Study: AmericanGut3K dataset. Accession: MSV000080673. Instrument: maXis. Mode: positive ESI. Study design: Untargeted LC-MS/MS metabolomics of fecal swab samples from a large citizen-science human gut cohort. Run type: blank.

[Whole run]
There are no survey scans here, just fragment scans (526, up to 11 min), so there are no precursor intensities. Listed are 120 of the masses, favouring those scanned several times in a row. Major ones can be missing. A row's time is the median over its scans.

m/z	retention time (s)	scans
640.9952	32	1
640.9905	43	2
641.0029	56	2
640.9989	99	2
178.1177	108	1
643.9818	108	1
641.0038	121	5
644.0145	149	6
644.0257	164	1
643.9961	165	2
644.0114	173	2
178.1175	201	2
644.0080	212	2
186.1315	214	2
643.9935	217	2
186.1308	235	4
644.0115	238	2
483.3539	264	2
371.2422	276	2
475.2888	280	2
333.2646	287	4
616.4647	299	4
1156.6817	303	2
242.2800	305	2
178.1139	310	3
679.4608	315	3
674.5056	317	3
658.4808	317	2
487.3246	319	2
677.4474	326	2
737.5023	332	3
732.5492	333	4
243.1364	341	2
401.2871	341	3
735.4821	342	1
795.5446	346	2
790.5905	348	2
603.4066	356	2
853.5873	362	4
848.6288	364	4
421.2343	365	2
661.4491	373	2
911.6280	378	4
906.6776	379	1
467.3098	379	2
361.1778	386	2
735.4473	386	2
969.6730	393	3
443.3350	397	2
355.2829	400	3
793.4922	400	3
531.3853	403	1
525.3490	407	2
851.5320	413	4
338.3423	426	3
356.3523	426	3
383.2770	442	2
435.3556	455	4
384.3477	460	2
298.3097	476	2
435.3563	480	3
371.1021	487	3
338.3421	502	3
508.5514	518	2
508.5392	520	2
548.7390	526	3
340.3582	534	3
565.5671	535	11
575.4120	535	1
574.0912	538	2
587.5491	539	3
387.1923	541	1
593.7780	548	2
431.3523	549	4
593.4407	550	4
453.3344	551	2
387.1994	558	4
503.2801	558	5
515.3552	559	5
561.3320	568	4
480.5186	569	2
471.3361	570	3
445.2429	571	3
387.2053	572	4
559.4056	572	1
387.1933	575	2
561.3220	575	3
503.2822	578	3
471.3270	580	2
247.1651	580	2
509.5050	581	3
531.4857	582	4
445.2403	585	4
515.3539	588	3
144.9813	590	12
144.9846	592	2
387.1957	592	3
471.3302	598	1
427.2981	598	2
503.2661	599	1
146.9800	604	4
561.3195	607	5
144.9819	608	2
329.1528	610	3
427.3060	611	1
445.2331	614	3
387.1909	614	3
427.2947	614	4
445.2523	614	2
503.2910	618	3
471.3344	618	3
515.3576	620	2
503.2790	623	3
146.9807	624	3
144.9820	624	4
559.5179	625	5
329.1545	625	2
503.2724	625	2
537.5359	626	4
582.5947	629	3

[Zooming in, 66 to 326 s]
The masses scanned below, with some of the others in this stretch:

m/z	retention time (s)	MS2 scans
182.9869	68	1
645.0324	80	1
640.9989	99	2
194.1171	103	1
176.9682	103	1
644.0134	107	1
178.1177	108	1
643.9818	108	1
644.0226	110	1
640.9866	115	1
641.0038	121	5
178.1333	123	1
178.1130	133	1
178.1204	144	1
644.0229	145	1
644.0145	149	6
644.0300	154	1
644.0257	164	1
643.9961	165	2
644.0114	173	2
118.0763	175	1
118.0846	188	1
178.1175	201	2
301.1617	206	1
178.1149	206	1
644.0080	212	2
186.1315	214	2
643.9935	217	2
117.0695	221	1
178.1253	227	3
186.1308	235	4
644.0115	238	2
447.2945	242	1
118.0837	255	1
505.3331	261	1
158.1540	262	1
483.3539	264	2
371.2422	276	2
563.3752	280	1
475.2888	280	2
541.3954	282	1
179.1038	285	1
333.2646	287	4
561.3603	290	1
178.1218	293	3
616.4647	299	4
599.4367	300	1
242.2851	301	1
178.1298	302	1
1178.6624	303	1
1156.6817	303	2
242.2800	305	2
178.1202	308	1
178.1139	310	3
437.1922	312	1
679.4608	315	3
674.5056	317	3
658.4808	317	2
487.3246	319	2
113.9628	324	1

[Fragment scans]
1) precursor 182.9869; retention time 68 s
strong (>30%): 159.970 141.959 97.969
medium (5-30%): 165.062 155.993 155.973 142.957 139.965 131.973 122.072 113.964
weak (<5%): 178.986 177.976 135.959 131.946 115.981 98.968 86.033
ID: Likely inorganic or metal-containing ion. Estimated probability 0.80.

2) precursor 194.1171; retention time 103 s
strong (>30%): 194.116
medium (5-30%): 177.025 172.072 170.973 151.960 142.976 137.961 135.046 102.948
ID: Best ion formula, uncertain: C11H16NO2+.

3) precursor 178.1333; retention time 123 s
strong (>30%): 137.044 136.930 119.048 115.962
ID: Best ion formula, uncertain: C10H16N3+.

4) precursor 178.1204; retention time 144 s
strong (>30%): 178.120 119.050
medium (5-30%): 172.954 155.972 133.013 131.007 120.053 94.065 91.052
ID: Best ion formula, uncertain: C9H17NNaO+. This scan alone may not settle the call.

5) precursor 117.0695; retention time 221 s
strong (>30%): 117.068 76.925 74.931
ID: Ion formula C9H9+; adduct and structure open. This scan alone may not settle the call.

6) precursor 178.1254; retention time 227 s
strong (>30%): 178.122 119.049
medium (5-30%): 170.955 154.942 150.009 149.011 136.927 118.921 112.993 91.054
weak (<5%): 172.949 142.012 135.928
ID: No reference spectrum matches. No confident formula.

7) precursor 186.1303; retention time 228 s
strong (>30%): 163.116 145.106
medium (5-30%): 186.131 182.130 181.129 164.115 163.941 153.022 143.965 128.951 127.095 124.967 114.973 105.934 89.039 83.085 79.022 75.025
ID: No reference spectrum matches. No confident formula. Fragments with one fitting formula: 89.039 C7H5+, 83.085 C6H11+.

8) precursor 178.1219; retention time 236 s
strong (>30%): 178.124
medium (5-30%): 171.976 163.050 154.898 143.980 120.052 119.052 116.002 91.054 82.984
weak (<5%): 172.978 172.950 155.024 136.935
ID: Best ion formula, uncertain: C11H16NO+.

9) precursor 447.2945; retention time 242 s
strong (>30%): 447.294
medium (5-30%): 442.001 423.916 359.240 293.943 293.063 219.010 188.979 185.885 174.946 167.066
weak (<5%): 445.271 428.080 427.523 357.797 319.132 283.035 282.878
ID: Best ion formula, uncertain: C21H44NaO8+. Another ion of the same compound would help confirm this.

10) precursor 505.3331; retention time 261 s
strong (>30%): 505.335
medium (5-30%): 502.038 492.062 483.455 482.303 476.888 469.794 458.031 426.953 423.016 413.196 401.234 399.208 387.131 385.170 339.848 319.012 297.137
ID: Best ion formula, uncertain: C24H50NaO9+. Another ion of the same compound would help confirm this.

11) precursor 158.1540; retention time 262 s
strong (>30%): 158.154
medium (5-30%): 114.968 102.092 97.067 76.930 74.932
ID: C9H20NO+; most likely C9H19NO as [M+H]+. No structure assigned.

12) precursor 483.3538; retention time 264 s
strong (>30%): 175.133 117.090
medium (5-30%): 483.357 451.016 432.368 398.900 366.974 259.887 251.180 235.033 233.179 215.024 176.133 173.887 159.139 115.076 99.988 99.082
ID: Likely PPG (8), CC(O)COC(C)COC(C)COC(C)COC(C)COC(C)COC(C)COC(C)CO (C24H50O9, [M+H]+). Estimated probability 0.83.
Possible structures for C24H50O9 [M+H]+ (probability): PPG (8), CC(O)COC(C)COC(C)COC(C)COC(C)COC(C)COC(C)COC(C)CO 0.83 | CC(O)COC(C)COC(C)COC(C)COCC(C)OCC(C)OCC(C)OCC(C)O 0.03 | none of these 0.14
Peak formulas, by exact mass: 115.076 = C6H11O2+ | 117.090 = C6H13O2+ | 175.133 = C9H19O3+ | 251.180 = C19H23+ | 483.357 = C24H51O9+ (precursor)

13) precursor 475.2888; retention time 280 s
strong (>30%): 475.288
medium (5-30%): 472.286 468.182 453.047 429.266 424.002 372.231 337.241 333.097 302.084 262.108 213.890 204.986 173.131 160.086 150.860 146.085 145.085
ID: Best ion formula, uncertain: C28H43O4S+. This scan alone may not settle the call.

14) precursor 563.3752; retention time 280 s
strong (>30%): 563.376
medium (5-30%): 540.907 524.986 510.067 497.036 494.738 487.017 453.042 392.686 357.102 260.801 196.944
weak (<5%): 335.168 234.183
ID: Best ion formula, uncertain: C27H56NaO10+. Another ion of the same compound would help confirm this.

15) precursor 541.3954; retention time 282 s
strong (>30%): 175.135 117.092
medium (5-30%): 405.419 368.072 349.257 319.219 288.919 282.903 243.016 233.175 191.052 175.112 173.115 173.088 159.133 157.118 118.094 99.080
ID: Ion formula C27H57O10+; adduct and structure open.

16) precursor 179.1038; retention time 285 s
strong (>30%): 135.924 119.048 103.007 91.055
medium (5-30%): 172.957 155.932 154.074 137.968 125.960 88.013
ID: Best ion formula, uncertain: C9H16NaO2+.

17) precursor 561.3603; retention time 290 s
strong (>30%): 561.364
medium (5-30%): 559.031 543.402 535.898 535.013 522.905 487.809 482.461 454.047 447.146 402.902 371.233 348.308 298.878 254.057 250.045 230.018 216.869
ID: Best ion formula, uncertain: C27H54NaO10+. Another ion of the same compound would help confirm this.

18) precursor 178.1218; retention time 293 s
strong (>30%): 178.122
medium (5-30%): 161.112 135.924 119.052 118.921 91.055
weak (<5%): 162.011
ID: Ion formula C11H16NO+; adduct and structure open. This scan alone may not settle the call.

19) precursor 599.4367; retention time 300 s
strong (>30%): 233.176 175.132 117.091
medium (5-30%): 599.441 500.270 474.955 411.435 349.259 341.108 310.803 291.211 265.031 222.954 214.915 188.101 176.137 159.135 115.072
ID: Tentatively PPG (10), CC(O)COC(C)COC(C)COC(C)COC(C)COC(C)COC(C)COC(C)COC(C)COC(C)CO (C30H62O11, [M+H]+). Estimated probability 0.54.
Possible structures for C30H62O11 [M+H]+ (probability): PPG (10), CC(O)COC(C)COC(C)COC(C)COC(C)COC(C)COC(C)COC(C)COC(C)COC(C)CO 0.54 | CC(O)COC(C)COC(C)COC(C)COC(C)COCC(C)OCC(C)OCC(C)OCC(C)OCC(C)O 0.17 | none of these 0.29
Peak formulas, by exact mass: 117.091 = C6H13O2+ | 175.132 = C9H19O3+ | 233.176 = C12H25O4+ | 291.211 = C22H27+ | 349.259 = C18H37O6+ | 599.441 = C30H63O11+ (precursor)

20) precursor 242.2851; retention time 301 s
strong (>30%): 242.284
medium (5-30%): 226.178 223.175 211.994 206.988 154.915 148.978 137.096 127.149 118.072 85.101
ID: Best ion formula, uncertain: C16H36N+.

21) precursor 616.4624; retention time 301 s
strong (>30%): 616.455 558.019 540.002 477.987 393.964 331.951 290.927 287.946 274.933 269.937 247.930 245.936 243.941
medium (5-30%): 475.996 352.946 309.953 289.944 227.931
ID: Best ion formula, uncertain: C30H66NO11+. This scan alone may not settle the call. Some main peaks are unassigned, so the spectrum may be mixed.

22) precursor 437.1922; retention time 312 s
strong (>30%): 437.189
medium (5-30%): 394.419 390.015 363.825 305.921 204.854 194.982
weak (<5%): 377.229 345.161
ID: Best ion formula, uncertain: C24H30NaO6+. This scan alone may not settle the call.

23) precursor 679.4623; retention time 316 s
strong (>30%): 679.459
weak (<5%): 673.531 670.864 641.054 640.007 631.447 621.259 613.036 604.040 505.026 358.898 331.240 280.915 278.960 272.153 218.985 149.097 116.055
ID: Best ion formula, uncertain: C33H68NaO12+. Another ion of the same compound would help confirm this.

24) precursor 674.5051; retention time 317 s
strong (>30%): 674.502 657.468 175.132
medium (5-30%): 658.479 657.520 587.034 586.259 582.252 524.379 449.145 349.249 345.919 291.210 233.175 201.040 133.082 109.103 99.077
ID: Ion formula C33H72NO12+; adduct and structure open. This scan alone may not settle the call.

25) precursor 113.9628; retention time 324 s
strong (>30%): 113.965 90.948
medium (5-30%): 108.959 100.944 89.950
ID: Reads as iron adduct ion (FeC2H4NO+). This scan alone may not settle the call. Estimated probability 0.91.

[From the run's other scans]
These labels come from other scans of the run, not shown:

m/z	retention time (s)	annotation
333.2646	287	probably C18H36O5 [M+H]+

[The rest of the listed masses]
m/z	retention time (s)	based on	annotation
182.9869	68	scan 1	probably an inorganic or metal-containing ion
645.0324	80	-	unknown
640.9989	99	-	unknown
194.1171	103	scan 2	tentatively C11H16NO2+
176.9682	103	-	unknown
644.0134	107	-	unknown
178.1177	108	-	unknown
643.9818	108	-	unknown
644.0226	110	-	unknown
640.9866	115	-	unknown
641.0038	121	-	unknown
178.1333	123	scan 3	tentatively C10H16N3+
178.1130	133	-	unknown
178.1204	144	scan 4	tentatively C9H17NNaO+
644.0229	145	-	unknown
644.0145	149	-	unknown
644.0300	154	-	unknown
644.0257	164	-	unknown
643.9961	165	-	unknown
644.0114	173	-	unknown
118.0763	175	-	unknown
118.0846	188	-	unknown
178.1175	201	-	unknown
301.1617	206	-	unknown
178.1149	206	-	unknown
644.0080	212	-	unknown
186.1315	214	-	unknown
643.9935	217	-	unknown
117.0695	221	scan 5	probably C9H9+
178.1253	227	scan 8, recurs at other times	tentatively C11H16NO+ (perhaps background, or a peak's tail)
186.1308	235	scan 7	unknown
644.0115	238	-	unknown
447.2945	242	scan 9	tentatively C21H44NaO8+
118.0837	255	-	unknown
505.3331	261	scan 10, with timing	probably [M+Na]+ of the molecule that gives 483.3539 (likely PPG (8)), usually a lab contaminant
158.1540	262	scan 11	probably C9H19NO [M+H]+
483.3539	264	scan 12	likely PPG (8), C24H50O9 [M+H]+, usually a lab contaminant
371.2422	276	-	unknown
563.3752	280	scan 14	tentatively C27H56NaO10+
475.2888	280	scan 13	tentatively C28H43O4S+
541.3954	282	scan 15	probably C27H57O10+
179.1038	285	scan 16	tentatively C9H16NaO2+
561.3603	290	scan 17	tentatively C27H54NaO10+
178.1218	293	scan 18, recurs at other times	probably C11H16NO+ (perhaps background, or a peak's tail)
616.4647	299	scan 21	tentatively C30H66NO11+ (the spectrum may be mixed)
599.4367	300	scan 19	tentatively PPG (10), C30H62O11 [M+H]+, usually a lab contaminant
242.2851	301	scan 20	tentatively C16H36N+
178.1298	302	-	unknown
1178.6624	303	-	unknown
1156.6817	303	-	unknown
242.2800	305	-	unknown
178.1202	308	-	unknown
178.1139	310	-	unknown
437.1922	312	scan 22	tentatively C24H30NaO6+
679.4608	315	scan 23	tentatively C33H68NaO12+
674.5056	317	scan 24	probably C33H72NO12+
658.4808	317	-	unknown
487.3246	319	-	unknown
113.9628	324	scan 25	probably an iron adduct ion

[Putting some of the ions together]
- At 264 s, 2 masses probably come from one molecule, likely PPG (8) (C24H50O9), usually a lab contaminant: 483.3539 [M+H]+ and 505.3331 [M+Na]+.